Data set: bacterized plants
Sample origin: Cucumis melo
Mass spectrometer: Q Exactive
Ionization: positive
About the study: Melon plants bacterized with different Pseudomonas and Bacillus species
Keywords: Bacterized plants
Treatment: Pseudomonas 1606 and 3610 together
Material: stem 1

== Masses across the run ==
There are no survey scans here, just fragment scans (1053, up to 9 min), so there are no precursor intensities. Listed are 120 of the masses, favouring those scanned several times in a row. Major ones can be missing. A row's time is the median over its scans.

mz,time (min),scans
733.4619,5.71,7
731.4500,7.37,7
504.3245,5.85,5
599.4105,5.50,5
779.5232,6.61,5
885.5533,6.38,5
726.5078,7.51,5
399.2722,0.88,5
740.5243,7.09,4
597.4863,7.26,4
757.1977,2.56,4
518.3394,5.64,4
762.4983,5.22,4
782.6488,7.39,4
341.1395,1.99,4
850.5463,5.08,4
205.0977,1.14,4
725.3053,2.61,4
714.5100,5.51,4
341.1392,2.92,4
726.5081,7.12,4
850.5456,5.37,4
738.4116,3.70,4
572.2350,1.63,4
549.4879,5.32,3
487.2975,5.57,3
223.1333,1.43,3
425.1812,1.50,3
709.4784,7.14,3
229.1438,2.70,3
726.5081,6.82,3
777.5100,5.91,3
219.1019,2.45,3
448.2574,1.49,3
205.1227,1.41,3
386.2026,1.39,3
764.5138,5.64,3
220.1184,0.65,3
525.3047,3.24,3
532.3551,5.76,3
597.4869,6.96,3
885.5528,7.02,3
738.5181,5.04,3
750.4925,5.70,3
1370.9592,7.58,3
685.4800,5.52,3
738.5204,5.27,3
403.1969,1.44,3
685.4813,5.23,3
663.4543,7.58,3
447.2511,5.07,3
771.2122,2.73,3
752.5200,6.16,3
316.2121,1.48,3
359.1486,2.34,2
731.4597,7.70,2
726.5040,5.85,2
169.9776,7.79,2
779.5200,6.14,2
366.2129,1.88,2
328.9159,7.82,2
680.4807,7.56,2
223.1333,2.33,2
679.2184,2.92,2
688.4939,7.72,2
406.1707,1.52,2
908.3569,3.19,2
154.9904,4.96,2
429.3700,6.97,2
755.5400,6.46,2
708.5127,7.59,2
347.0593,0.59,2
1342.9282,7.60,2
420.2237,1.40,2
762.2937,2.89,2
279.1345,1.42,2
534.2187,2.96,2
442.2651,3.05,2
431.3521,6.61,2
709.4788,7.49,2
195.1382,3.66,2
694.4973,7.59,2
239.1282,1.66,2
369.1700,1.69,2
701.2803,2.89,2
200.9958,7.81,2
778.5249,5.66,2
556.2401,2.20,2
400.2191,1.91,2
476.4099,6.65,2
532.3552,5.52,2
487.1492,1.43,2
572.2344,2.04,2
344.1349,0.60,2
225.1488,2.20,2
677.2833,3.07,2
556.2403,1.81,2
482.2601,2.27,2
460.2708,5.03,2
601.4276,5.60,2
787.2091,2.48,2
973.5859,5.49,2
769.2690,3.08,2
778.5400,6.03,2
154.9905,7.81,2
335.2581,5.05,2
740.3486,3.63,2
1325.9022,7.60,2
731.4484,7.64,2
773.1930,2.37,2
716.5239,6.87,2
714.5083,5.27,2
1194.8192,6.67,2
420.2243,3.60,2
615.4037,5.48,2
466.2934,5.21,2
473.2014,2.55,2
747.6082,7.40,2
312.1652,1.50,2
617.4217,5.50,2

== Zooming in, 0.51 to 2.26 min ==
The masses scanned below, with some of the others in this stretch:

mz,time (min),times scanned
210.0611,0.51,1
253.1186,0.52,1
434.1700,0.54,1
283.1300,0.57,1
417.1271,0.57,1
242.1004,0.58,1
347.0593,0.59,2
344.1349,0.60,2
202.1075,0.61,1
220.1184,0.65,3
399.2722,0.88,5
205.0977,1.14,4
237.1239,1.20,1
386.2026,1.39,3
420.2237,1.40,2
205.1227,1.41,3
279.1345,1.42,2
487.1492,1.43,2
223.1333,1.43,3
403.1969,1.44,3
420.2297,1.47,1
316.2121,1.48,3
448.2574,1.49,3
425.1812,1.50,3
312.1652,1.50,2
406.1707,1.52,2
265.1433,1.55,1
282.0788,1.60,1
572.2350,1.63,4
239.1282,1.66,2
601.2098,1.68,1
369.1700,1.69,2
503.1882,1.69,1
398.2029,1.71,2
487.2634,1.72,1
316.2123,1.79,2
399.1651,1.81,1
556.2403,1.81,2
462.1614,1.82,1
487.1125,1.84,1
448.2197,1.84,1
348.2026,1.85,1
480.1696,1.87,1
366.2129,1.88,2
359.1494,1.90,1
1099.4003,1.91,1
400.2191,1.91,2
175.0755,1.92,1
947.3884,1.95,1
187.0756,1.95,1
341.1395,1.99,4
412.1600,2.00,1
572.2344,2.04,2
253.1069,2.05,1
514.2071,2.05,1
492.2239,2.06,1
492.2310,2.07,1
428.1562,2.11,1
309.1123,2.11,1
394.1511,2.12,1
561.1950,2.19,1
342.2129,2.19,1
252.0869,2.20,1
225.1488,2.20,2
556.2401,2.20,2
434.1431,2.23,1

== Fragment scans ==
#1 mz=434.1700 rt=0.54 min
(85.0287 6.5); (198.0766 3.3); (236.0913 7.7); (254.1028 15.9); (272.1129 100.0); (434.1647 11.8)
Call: Ranked ion formulas (unconfirmed): C15H32NO11S+, score 0.10. Small ions: 85.0287 C4H5O2+.

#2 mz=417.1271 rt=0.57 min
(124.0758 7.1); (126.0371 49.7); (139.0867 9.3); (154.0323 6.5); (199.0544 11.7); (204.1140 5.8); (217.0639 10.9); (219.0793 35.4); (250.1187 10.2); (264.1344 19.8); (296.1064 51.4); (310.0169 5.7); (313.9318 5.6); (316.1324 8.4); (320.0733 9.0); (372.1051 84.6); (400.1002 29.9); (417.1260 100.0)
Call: Ion C16H25N4O5S2+, likely [M+H]+ of C16H24N4O5S2; structure open. Confidence 0.86.
Peak formulas, by exact mass: 124.0758 C7H10NO+ | 126.0371 C6H8NS+ | 139.0867 C7H11N2O+ | 154.0323 C7H8NOS+ | 204.1140 C11H14N3O+ | 217.0639 C8H13N2O3S+ | 250.1187 C12H16N3O3+ | 264.1344 C13H18N3O3+ | 296.1064 C13H18N3O3S+ | 316.1324 C13H22N3O4S+ | 320.0733 C11H18N3O4S2+ loss of C5H7NO | 372.1051 C15H22N3O4S2+ loss of CH3NO | 400.1002 C16H22N3O5S2+ loss of NH3 | 417.1260 precursor

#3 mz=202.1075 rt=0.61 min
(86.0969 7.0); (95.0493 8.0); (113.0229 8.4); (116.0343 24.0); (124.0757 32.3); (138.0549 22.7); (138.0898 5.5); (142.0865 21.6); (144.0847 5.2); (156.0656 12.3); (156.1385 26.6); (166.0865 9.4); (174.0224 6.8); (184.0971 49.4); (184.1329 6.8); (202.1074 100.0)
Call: [M+H-H2O]+ of C9H17NO5; a weak lead is pantothenic acid, CC(C)(CO)C(O)C(=O)NCCC(=O)O or something close to it. Confidence 0.56.
Peak formulas, by exact mass: 86.0969 C5H12N+ | 95.0493 C6H7O+ | 113.0229 C5H5O3+ loss of C4H11NO | 116.0343 C4H6NO3+ loss of C5H10O | 124.0757 C7H10NO+ loss of C2H6O3 | 138.0549 C7H8NO2+ | 142.0865 C7H12NO2+ loss of C2H4O2 | 156.0656 C7H10NO3+ loss of C2H6O | 166.0865 C9H12NO2+ loss of 2 H2O | 184.0971 C9H14NO3+ loss of H2O | 202.1074 precursor
Chance of each structure for C9H17NO5 [M+H-H2O]+: 21% pantothenic acid, CC(C)(CO)C(O)C(=O)NCCC(=O)O | 79% none of these

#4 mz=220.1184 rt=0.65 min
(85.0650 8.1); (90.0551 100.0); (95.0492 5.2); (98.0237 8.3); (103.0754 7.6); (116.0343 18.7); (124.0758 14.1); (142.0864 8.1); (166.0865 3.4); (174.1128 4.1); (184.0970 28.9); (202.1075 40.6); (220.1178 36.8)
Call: Elutes with scan 3, and together they fit one molecule, C9H17NO5, as [M+H-H2O]+ there and [M+H]+ here. C9H17NO5, seen as [M+H]+. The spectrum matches pantothenic acid, CC(C)(CO)C(O)C(=O)NCCC(=O)O (MSI level 2). Regioisomers cannot be ruled out by MS2.
Peak formulas, by exact mass: 85.0650 C5H9O+ | 90.0551 C3H8NO2+ | 95.0492 C6H7O+ | 98.0237 C4H4NO2+ | 103.0754 C5H11O2+ (*C(O)C(C)(C)CO) | 116.0343 C4H6NO3+ (*C(=O)NCCC(=O)O) | 124.0758 C7H10NO+ | 142.0864 C7H12NO2+ loss of C2H6O3 | 166.0865 C9H12NO2+ loss of 3 H2O | 174.1128 C8H16NO3+ loss of CH2O2 | 184.0970 C9H14NO3+ loss of 2 H2O | 202.1075 C9H16NO4+ loss of H2O | 220.1178 precursor

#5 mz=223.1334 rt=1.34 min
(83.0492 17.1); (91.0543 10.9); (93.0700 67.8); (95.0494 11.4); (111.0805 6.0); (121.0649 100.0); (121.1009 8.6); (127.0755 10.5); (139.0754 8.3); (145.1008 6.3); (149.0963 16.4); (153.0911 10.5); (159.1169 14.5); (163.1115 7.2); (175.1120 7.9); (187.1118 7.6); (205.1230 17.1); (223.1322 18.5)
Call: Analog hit: a known compound | CC(=O)CCCCC(=O)CCCCC(=O)O | [M+H-H2O]+ | delta +12.0000 | +C. 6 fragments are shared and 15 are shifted. Ion formula C13H19O3+. The link is tentative.
Peak formulas, by exact mass: 83.0492 C5H7O+ | 91.0543 C7H7+ | 93.0700 C7H9+ | 95.0494 C6H7O+ | 111.0805 C7H11O+ | 121.0649 C8H9O+ | 121.1009 C9H13+ | 127.0755 C7H11O2+ loss of C6H8O | 139.0754 C8H11O2+ loss of C5H8O | 145.1008 C11H13+ loss of C2H6O3 | 153.0911 C9H13O2+ loss of C4H6O | 159.1169 C12H15+ loss of CH2O2 + H2O | 163.1115 C11H15O+ loss of C2H4O2 | 175.1120 C12H15O+ loss of CH4O2 | 187.1118 C13H15O+ loss of 2 H2O | 205.1230 C13H17O2+ loss of H2O | 223.1322 precursor

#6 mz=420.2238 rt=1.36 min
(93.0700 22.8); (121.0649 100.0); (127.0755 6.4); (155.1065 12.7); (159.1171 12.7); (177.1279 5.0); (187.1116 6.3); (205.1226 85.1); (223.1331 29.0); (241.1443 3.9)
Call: Ion C19H34NO9+, likely [M+NH4]+ of C19H30O9; structure open. Confidence 0.97.
Peak formulas, by exact mass: 93.0700 C7H9+ | 121.0649 C8H9O+ | 127.0755 C7H11O2+ | 155.1065 C9H15O2+ | 159.1171 C12H15+ | 177.1279 C12H17O+ | 187.1116 C13H15O+ | 205.1226 C13H17O2+ | 223.1331 C13H19O3+

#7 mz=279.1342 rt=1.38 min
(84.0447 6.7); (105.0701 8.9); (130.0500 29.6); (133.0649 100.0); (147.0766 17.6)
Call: Ion C14H19N2O4+, likely [M+H]+ of C14H18N2O4; structure open. Confidence 0.97.
Peak formulas, by exact mass: 84.0447 C4H6NO+ | 105.0701 C8H9+ | 130.0500 C5H8NO3+ | 133.0649 C9H9O+ | 147.0766 C5H11N2O3+
Chance of each structure for C14H18N2O4 [M+H]+: 8% NC(=O)CCC(NCC=Cc1ccc(O)cc1)C(=O)O (in silico) | 5% NC(CCC(=O)NC1CCOc2ccccc21)C(=O)O (in silico) | 87% none of these

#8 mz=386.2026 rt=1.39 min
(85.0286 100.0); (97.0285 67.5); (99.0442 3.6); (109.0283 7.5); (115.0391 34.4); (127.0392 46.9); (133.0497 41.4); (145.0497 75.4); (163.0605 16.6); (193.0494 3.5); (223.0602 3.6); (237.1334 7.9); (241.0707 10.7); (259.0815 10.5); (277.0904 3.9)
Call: Ion C15H32NO10+, likely [M+NH4]+ of C15H28O10; structure open. Confidence 1.00.
Peak formulas, by exact mass: 85.0286 C4H5O2+ | 97.0285 C5H5O2+ | 109.0283 C6H5O2+ | 115.0391 C5H7O3+ | 127.0392 C6H7O3+ | 133.0497 C5H9O4+ | 145.0497 C6H9O4+ | 163.0605 C6H11O5+ | 237.1334 C10H21O6+
Chance of each structure for C15H28O10 [M+NH4]+: 7% CCCCOC1OC(COC2OCC(O)C(O)C2O)C(O)C(O)C1O (in silico) | 5% CCC(C)OC1OC(COC2OCC(O)C(O)C2O)C(O)C(O)C1O (in silico) | 4% CC(C)COC1OC(COC2OCC(O)C(O)C2O)C(O)C(O)C1O (in silico) | 84% none of these

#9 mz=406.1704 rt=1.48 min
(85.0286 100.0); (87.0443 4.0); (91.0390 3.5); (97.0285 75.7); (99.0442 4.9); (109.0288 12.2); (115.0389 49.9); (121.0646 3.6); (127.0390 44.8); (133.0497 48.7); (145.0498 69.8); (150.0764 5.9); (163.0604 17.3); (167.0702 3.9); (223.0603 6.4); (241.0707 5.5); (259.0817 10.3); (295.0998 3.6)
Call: Ion C17H28NO10+, likely [M+NH4]+ of C17H24O10; structure open. Confidence 0.99.
Peak formulas, by exact mass: 85.0286 C4H5O2+ | 97.0285 C5H5O2+ | 99.0442 C5H7O2+ | 109.0288 C6H5O2+ | 115.0389 C5H7O3+ | 127.0390 C6H7O3+ | 133.0497 C5H9O4+ | 145.0498 C6H9O4+ | 150.0764 C5H12NO4+ | 163.0604 C6H11O5+ | 223.0603 C11H11O5+ | 241.0707 C11H13O6+ | 259.0817 C11H15O7+
Chance of each structure for C17H24O10 [M+NH4]+: 43% OC1COC(OCC2OC(Oc3ccccc3)C(O)C(O)C2O)C(O)C1O | 22% OCC1OC(OCC2OC(Oc3ccccc3)C(O)C(O)C2O)C(O)C1O | 4% OCC1(O)COC(OCC2OC(Oc3ccccc3)C(O)C(O)C2O)C1O | 31% none of these

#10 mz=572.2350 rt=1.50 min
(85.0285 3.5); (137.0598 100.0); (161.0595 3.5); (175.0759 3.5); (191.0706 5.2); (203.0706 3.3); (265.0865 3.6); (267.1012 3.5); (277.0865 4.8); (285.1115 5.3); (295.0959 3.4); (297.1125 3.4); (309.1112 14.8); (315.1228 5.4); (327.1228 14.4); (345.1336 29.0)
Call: Ion C26H38NO13+, likely [M+NH4]+ of C26H34O13; structure open. Confidence 1.00.
Peak formulas, by exact mass: 137.0598 C8H9O2+ | 191.0706 C11H11O3+ | 277.0865 C18H13O3+ | 285.1115 C17H17O4+ | 309.1112 C19H17O4+ | 315.1228 C18H19O5+ | 345.1336 C19H21O6+
Chance of each structure for C26H34O13 [M+NH4]+: 6% COc1cc(C2OCC(O)(Cc3ccc(OC4OC(CO)C(O)C(O)C4O)c(OC)c3)C2(O)CO)ccc1O | 4% COc1cc(CC2(O)COC(c3ccc(OC4OC(CO)C(O)C(O)C4O)c(OC)c3)C2(O)CO)ccc1O | 90% none of these

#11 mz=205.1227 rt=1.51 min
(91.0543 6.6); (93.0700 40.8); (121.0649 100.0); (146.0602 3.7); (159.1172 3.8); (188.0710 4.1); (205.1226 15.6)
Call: Ion formula C13H17O2+; adduct and structure open. Confidence 1.00.
Peak formulas, by exact mass: 91.0543 C7H7+ | 93.0700 C7H9+ | 121.0649 C8H9O+ loss of C5H8O | 205.1226 precursor

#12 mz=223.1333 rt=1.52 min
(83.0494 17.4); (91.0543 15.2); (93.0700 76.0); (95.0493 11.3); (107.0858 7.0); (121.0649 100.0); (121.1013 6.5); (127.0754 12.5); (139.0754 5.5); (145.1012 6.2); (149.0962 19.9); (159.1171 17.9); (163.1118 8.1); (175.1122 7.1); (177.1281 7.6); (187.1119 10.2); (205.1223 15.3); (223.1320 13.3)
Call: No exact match. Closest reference: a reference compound, CC(=O)CCCCC(=O)CCCCC(=O)O ([M+H-H2O]+ 211.1329), shifted by +12.0000 (+C). (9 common, 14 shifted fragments) That gives C13H19O3+. The link is tentative.
Peak formulas, by exact mass: 83.0494 C5H7O+ | 91.0543 C7H7+ | 93.0700 C7H9+ | 95.0493 C6H7O+ | 107.0858 C8H11+ | 121.0649 C8H9O+ | 121.1013 C9H13+ | 127.0754 C7H11O2+ loss of C6H8O | 139.0754 C8H11O2+ loss of C5H8O | 145.1012 C11H13+ loss of C2H6O3 | 159.1171 C12H15+ loss of CH2O2 + H2O | 163.1118 C11H15O+ loss of C2H4O2 | 175.1122 C12H15O+ loss of CH4O2 | 177.1281 C12H17O+ loss of CH2O2 | 187.1119 C13H15O+ loss of 2 H2O | 205.1223 C13H17O2+ loss of H2O | 223.1320 precursor

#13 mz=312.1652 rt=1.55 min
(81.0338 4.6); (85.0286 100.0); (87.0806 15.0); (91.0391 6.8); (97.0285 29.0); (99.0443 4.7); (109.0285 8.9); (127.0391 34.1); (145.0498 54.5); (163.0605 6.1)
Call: Ion C12H26NO8+, likely [M+NH4]+ of C12H22O8; structure open. Confidence 1.00.
Peak formulas, by exact mass: 81.0338 C5H5O+ | 85.0286 C4H5O2+ | 87.0806 C5H11O+ | 91.0391 C3H7O3+ | 97.0285 C5H5O2+ | 99.0443 C5H7O2+ | 109.0285 C6H5O2+ | 127.0391 C6H7O3+ | 145.0498 C6H9O4+ | 163.0605 C6H11O5+

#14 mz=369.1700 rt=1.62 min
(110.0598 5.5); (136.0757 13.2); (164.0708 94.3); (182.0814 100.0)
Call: Ranked ion formulas (unconfirmed): C14H29N2O7S+, score 0.60. If C14H29N2O7S+: fragment formulas: 182.0814 C9H12NO3+, 164.0708 C9H10NO2+, 136.0757 C8H10NO+, 110.0598 C6H8NO+.

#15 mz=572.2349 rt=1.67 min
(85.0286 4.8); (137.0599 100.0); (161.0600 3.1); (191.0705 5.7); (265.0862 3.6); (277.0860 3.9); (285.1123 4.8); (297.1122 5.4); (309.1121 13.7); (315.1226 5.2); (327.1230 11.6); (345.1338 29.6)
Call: Ion C26H38NO13+, likely [M+NH4]+ of C26H34O13; structure open. Confidence 1.00.
Peak formulas, by exact mass: 85.0286 C4H5O2+ | 137.0599 C8H9O2+ | 191.0705 C11H11O3+ | 285.1123 C17H17O4+ | 297.1122 C18H17O4+ | 309.1121 C19H17O4+ | 315.1226 C18H19O5+ | 345.1338 C19H21O6+
Chance of each structure for C26H34O13 [M+NH4]+: 6% COc1cc(C2OCC(O)(Cc3ccc(OC4OC(CO)C(O)C(O)C4O)c(OC)c3)C2(O)CO)ccc1O | 4% COc1cc(CC2(O)COC(c3ccc(OC4OC(CO)C(O)C(O)C4O)c(OC)c3)C2(O)CO)ccc1O | 90% none of these

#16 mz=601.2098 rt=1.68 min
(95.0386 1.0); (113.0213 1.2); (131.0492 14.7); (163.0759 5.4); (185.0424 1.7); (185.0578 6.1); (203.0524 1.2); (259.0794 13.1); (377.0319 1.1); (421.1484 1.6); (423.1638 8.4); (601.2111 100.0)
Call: Ion C25H38NaO15+, likely [M+Na]+ of C25H38O15; structure open. Confidence 0.76.
Peak formulas, by exact mass: 113.0213 C3H6NaO3+ | 131.0492 C9H7O+ | 163.0759 C10H11O2+ | 185.0424 C6H10NaO5+ | 185.0578 C10H10NaO2+ | 203.0524 C6H12NaO6+ | 259.0794 C9H16NaO7+ | 377.0319 C11H14NaO13+ | 421.1484 C19H26NaO9+ | 601.2111 precursor

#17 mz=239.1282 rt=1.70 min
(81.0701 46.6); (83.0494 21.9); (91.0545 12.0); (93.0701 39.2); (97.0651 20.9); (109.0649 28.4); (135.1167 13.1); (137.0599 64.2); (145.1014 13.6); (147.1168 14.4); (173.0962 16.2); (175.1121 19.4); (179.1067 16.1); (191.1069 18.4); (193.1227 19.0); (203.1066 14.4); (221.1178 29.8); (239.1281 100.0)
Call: Ion C13H19O4+, likely [M+H]+ of C13H18O4; structure open. Confidence 0.76.
Peak formulas, by exact mass: 81.0701 C6H9+ | 83.0494 C5H7O+ | 91.0545 C7H7+ | 93.0701 C7H9+ | 97.0651 C6H9O+ | 109.0649 C7H9O+ | 135.1167 C10H15+ | 137.0599 C8H9O2+ | 145.1014 C11H13+ loss of C2H6O4 | 147.1168 C11H15+ loss of C2H4O4 | 173.0962 C12H13O+ | 175.1121 C12H15O+ loss of CH2O2 + H2O | 179.1067 C11H15O2+ loss of C2H4O2 | 191.1069 C12H15O2+ loss of CH4O2 | 193.1227 C12H17O2+ loss of CH2O2 | 203.1066 C13H15O2+ loss of 2 H2O | 221.1178 C13H17O3+ loss of H2O | 239.1281 precursor

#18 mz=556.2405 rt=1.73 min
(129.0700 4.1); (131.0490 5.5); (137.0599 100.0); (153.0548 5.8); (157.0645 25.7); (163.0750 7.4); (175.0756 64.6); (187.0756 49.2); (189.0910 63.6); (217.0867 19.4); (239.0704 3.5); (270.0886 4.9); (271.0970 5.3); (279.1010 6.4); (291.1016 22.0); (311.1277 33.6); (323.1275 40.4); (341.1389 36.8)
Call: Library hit: COc1cc(C(O)C2COC(c3ccc(OC4OC(CO)C(O)C(O)C4O)c(OC)c3)C2CO)ccc1O; C26H34O12; [M+NH4]+. Stereochemistry is not determined.
Peak formulas, by exact mass: 137.0599 C8H9O2+ | 153.0548 C8H9O3+ | 157.0645 C11H9O+ | 163.0750 C10H11O2+ | 175.0756 C11H11O2+ | 187.0756 C12H11O2+ | 189.0910 C12H13O2+ | 217.0867 C13H13O3+ | 271.0970 C16H15O4+ | 279.1010 C18H15O3+ | 291.1016 C19H15O3+

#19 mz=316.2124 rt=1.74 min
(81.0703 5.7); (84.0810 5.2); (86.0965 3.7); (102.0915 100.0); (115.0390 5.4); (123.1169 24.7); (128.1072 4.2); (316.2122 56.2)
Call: Ion C16H30NO5+, likely [M+H]+ of C16H29NO5; structure open. Confidence 0.91. Class: Fatty Acyls.
Peak formulas, by exact mass: 81.0703 C6H9+ | 84.0810 C5H10N+ | 102.0915 C5H12NO+ | 115.0390 C5H7O3+ | 123.1169 C9H15+ | 128.1072 C7H14NO+ | 316.2122 precursor
Chance of each structure for C16H29NO5 [M+H]+: 11% COC(=O)CCC(=O)OCCN1C(C)(C)CC(O)CC1(C)C | 3% CC1(C)CC(OC(=O)CCCC(=O)O)CC(C)(C)N1CCO (in silico) | 3% COC(=O)CCC(=O)OC1CC(C)(C)N(CCO)C(C)(C)C1 (in silico) | 83% none of these

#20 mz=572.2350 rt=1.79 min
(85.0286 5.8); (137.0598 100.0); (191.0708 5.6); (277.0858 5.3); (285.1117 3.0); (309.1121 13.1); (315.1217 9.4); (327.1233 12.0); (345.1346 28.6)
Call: Ion C26H38NO13+, likely [M+NH4]+ of C26H34O13; structure open. Confidence 1.00.
Peak formulas, by exact mass: 85.0286 C4H5O2+ | 137.0598 C8H9O2+ | 191.0708 C11H11O3+ | 277.0858 C18H13O3+ | 309.1121 C19H17O4+ | 315.1217 C18H19O5+ | 345.1346 C19H21O6+
Chance of each structure for C26H34O13 [M+NH4]+: 6% COc1cc(C2OCC(O)(Cc3ccc(OC4OC(CO)C(O)C(O)C4O)c(OC)c3)C2(O)CO)ccc1O | 4% COc1cc(CC2(O)COC(c3ccc(OC4OC(CO)C(O)C(O)C4O)c(OC)c3)C2(O)CO)ccc1O | 90% none of these

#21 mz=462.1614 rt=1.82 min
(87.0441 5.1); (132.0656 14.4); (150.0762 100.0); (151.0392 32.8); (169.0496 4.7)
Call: Best ion formula, uncertain: C23H28NO7S+. This ion alone may not settle the call. Confidence 0.60.
Peak formulas, by exact mass: 87.0441 C4H7O2+ | 132.0656 C5H10NO3+ | 150.0762 C5H12NO4+ | 151.0392 C8H7O3+ | 169.0496 C8H9O4+

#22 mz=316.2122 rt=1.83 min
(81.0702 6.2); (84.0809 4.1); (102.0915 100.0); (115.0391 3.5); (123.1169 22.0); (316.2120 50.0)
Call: Ion C16H30NO5+, likely [M+H]+ of C16H29NO5; structure open. Confidence 0.91. Class: Fatty Acyls.
Peak formulas, by exact mass: 81.0702 C6H9+ | 84.0809 C5H10N+ | 102.0915 C5H12NO+ | 123.1169 C9H15+ | 316.2120 precursor
Chance of each structure for C16H29NO5 [M+H]+: 11% COC(=O)CCC(=O)OCCN1C(C)(C)CC(O)CC1(C)C | 3% CC1(C)CC(OC(=O)CCCC(=O)O)CC(C)(C)N1CCO (in silico) | 3% COC(=O)CCC(=O)OC1CC(C)(C)N(CCO)C(C)(C)C1 (in silico) | 83% none of these

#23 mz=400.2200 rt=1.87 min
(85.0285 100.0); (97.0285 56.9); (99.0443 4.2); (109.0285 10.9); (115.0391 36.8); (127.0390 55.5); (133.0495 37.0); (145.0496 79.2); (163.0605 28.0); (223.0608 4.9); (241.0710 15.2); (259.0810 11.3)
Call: Ion C16H34NO10+, likely [M+NH4]+ of C16H30O10; structure open. Confidence 1.00.
Peak formulas, by exact mass: 85.0285 C4H5O2+ | 97.0285 C5H5O2+ | 99.0443 C5H7O2+ | 109.0285 C6H5O2+ | 115.0391 C5H7O3+ | 127.0390 C6H7O3+ | 133.0495 C5H9O4+ | 145.0496 C6H9O4+ | 163.0605 C6H11O5+
Chance of each structure for C16H30O10 [M+NH4]+: 13% CC(C)CCOC1OC(COC2OCC(O)C(O)C2O)C(O)C(O)C1O | 7% CCCCCOC1OC(COC2OCC(O)C(O)C2O)C(O)C(O)C1O (in silico) | 80% none of these

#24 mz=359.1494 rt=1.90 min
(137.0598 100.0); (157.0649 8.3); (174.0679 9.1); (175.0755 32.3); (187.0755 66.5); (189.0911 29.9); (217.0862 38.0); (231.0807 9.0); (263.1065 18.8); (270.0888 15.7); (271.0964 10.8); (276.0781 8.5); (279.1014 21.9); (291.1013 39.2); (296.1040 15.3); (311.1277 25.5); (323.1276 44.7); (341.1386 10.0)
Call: C20H22O6, seen as [M+H]+. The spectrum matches pinoresinol, COc1cc(C2OCC3C(c4ccc(O)c(OC)c4)OCC23)ccc1O (MSI level 2). Isomers are not excluded.
Peak formulas, by exact mass: 137.0598 C8H9O2+ | 157.0649 C11H9O+ | 175.0755 C11H11O2+ | 187.0755 C12H11O2+ | 189.0911 C12H13O2+ | 217.0862 C13H13O3+ | 231.0807 C17H11O+ | 263.1065 C18H15O2+ | 270.0888 C16H14O4+• | 271.0964 C16H15O4+ loss of C4H8O2 | 279.1014 C18H15O3+ | 291.1013 C19H15O3+ | 296.1040 C18H16O4+• | 311.1277 C19H19O4+ loss of CH4O2 | 323.1276 C20H19O4+ loss of 2 H2O | 341.1386 C20H21O5+ loss of H2O

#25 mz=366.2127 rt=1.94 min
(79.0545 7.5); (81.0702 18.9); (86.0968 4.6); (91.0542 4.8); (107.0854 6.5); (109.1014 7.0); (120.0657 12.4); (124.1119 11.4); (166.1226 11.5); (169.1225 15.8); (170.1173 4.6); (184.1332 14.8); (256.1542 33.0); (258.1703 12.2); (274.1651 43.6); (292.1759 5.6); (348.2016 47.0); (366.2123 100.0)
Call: Ion formula C16H32NO8+; adduct and structure open. Confidence 0.98.
Peak formulas, by exact mass: 79.0545 C6H7+ | 81.0702 C6H9+ | 86.0968 C5H12N+ | 91.0542 C7H7+ | 107.0854 C8H11+ | 109.1014 C8H13+ | 120.0657 C4H10NO3+ | 124.1119 C8H14N+ | 166.1226 C10H16NO+ | 169.1225 C10H17O2+ | 170.1173 C9H16NO2+ | 184.1332 C10H18NO2+ | 256.1542 C13H22NO4+ | 258.1703 C13H24NO4+ | 274.1651 C13H24NO5+ loss of C3H8O3 | 292.1759 C13H26NO6+ loss of C3H6O2 | 348.2016 C16H30NO7+ loss of H2O | 366.2123 precursor

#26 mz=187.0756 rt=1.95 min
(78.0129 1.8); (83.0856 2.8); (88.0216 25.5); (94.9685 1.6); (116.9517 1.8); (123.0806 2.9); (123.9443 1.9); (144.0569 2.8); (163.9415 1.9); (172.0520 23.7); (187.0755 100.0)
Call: Ion formula C12H11O2+; adduct and structure open. May be an in-source fragment.

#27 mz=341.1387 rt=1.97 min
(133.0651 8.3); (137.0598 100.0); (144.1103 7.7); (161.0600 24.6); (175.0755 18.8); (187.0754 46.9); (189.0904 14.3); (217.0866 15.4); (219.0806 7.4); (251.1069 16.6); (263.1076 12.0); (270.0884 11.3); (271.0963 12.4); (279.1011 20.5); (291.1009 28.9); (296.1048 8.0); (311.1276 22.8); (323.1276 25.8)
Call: Ion formula C20H21O5+; adduct and structure open. Confidence 1.00.
Peak formulas, by exact mass: 133.0651 C9H9O+ | 137.0598 C8H9O2+ | 161.0600 C10H9O2+ | 175.0755 C11H11O2+ | 187.0754 C12H11O2+ | 189.0904 C12H13O2+ | 217.0866 C13H13O3+ | 219.0806 C16H11O+ | 251.1069 C17H15O2+ loss of C3H6O3 | 263.1076 C18H15O2+ loss of C2H6O3 | 270.0884 C16H14O4+• | 271.0963 C16H15O4+ loss of C4H6O | 279.1011 C18H15O3+ loss of C2H6O2 | 291.1009 C19H15O3+ | 311.1276 C19H19O4+ loss of CH2O | 323.1276 C20H19O4+ loss of H2O

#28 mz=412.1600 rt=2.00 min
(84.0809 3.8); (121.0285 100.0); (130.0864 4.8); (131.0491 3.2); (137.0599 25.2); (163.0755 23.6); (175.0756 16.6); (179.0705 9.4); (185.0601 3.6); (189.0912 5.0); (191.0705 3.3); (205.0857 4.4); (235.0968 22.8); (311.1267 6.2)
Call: Ranked ion formulas (unconfirmed): C19H26NO9+, score 0.52. Top candidate: [M+NH4]+ of C19H22O9. If C19H26NO9+: assigned ions: 235.0968 C13H15O4+, 205.0857 C12H13O3+, 189.0912 C12H13O2+, 179.0705 C10H11O3+, 175.0756 C11H11O2+, 163.0755 C10H11O2+, 137.0599 C8H9O2+, 121.0285 C7H5O2+.

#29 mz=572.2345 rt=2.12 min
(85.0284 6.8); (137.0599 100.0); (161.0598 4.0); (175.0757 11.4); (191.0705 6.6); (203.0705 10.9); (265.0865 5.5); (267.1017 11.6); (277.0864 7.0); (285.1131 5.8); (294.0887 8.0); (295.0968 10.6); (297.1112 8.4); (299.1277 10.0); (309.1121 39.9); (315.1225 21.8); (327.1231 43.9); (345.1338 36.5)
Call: Ion C26H38NO13+, likely [M+NH4]+ of C26H34O13; structure open. Confidence 0.98.
Peak formulas, by exact mass: 85.0284 C4H5O2+ | 137.0599 C8H9O2+ | 175.0757 C11H11O2+ | 191.0705 C11H11O3+ | 203.0705 C12H11O3+ | 265.0865 C17H13O3+ | 267.1017 C17H15O3+ | 277.0864 C18H13O3+ | 285.1131 C17H17O4+ | 295.0968 C18H15O4+ | 297.1112 C18H17O4+ | 299.1277 C18H19O4+ | 309.1121 C19H17O4+ | 315.1225 C18H19O5+ | 345.1338 C19H21O6+
Chance of each structure for C26H34O13 [M+NH4]+: 6% COc1cc(C2OCC(O)(Cc3ccc(OC4OC(CO)C(O)C(O)C4O)c(OC)c3)C2(O)CO)ccc1O | 4% COc1cc(CC2(O)COC(c3ccc(OC4OC(CO)C(O)C(O)C4O)c(OC)c3)C2(O)CO)ccc1O | 90% none of these

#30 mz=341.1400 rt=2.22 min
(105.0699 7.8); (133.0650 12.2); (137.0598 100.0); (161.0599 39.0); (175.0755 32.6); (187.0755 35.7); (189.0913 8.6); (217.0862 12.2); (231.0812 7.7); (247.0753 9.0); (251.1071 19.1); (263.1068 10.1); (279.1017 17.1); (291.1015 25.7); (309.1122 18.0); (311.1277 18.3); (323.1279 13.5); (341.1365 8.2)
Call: Ion formula C20H21O5+; adduct and structure open. Confidence 1.00.
Peak formulas, by exact mass: 105.0699 C8H9+ | 133.0650 C9H9O+ | 137.0598 C8H9O2+ | 161.0599 C10H9O2+ | 175.0755 C11H11O2+ | 187.0755 C12H11O2+ | 189.0913 C12H13O2+ | 217.0862 C13H13O3+ | 231.0812 C17H11O+ | 247.0753 C17H11O2+ | 251.1071 C17H15O2+ loss of C3H6O3 | 263.1068 C18H15O2+ loss of C2H6O3 | 279.1017 C18H15O3+ loss of C2H6O2 | 291.1015 C19H15O3+ | 309.1122 C19H17O4+ loss of CH4O | 311.1277 C19H19O4+ loss of CH2O | 323.1279 C20H19O4+ loss of H2O | 341.1365 precursor

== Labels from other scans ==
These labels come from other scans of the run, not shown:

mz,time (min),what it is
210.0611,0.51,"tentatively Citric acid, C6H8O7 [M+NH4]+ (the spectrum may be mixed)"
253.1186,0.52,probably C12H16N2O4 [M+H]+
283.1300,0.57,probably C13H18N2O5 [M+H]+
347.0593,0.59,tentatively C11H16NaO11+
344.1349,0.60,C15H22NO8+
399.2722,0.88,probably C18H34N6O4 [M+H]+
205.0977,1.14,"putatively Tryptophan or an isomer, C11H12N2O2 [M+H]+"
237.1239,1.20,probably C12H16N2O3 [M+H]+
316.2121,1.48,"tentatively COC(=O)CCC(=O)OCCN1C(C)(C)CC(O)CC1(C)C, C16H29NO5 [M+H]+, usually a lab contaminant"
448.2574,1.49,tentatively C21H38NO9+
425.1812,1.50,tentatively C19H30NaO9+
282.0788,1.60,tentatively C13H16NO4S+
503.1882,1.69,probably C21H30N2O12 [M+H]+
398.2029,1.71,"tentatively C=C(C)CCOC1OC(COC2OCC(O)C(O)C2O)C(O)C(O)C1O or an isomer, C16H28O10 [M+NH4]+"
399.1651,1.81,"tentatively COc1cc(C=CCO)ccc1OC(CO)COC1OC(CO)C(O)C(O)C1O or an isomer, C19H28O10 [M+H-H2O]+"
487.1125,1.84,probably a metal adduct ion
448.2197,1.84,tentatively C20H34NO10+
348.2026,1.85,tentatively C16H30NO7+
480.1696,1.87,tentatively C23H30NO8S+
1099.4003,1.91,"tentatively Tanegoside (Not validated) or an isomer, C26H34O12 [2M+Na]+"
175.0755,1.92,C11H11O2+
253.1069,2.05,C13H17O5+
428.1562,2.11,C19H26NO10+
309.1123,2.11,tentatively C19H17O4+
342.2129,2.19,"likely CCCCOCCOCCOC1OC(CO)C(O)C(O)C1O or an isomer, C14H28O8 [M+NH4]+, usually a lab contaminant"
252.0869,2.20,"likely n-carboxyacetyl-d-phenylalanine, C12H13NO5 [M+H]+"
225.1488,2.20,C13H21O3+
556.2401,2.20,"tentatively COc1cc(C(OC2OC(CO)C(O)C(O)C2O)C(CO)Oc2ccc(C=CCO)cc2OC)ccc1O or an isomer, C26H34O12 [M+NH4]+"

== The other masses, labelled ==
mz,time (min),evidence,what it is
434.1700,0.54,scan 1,not assigned
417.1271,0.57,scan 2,probably C16H24N4O5S2 [M+H]+
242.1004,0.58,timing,probably [M+Na]+ of the molecule that gives 220.1184 (putatively pantothenic acid)
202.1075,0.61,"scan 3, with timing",probably [M+H-H2O]+ of the molecule that gives 220.1184 (putatively pantothenic acid)
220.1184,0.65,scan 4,"putatively pantothenic acid, C9H17NO5 [M+H]+"
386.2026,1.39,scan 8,probably C15H28O10 [M+NH4]+
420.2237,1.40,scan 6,probably C19H30O9 [M+NH4]+
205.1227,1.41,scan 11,C13H17O2+
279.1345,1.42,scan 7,probably C14H18N2O4 [M+H]+
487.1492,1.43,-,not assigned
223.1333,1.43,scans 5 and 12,C13H19O3+
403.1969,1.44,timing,probably [M+H]+ of the molecule that gives 420.2237 (C19H30O9)
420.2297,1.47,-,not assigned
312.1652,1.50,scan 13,probably C12H22O8 [M+NH4]+
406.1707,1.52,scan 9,probably C17H24O10 [M+NH4]+
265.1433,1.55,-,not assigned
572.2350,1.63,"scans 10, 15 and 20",probably C26H34O13 [M+NH4]+
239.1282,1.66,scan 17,probably C13H18O4 [M+H]+
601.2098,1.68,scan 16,probably C25H38O15 [M+Na]+
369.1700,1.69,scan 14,not assigned
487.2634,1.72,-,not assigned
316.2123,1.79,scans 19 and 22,probably C16H29NO5 [M+H]+
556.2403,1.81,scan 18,"putatively COc1cc(C(O)C2COC(c3ccc(OC4OC(CO)C(O)C(O)C4O)c(OC)c3)C2CO)ccc1O or an isomer, C26H34O12 [M+NH4]+"
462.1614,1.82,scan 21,tentatively C23H28NO7S+
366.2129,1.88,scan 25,C16H32NO8+
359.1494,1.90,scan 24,"putatively pinoresinol, C20H22O6 [M+H]+"
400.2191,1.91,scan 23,probably C16H30O10 [M+NH4]+
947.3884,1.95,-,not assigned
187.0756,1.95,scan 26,probably C12H11O2+
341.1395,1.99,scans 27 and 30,C20H21O5+
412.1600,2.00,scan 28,not assigned
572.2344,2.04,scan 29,probably C26H34O13 [M+NH4]+
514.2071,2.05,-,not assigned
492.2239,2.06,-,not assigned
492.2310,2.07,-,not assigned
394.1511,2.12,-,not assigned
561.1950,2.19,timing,probably [M+Na]+ of the molecule that gives 556.2401 (C26H34O12)
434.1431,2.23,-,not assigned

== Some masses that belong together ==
- At 0.65 min, 3 masses probably come from one molecule, putatively pantothenic acid (C9H17NO5): 220.1184 [M+H]+, 242.1004 [M+Na]+ and 202.1075 [M+H-H2O]+.
- At 1.40 min, 2 masses probably come from one molecule, C19H30O9: 420.2237 [M+NH4]+ and 403.1969 [M+H]+.
- At 2.20 min, 2 masses probably come from one molecule, tentatively COc1cc(C(OC2OC(CO)C(O)C(O)C2O)C(CO)Oc2ccc(C=CCO)cc2OC)ccc1O or an isomer (C26H34O12): 556.2401 [M+NH4]+ and 561.1950 [M+Na]+.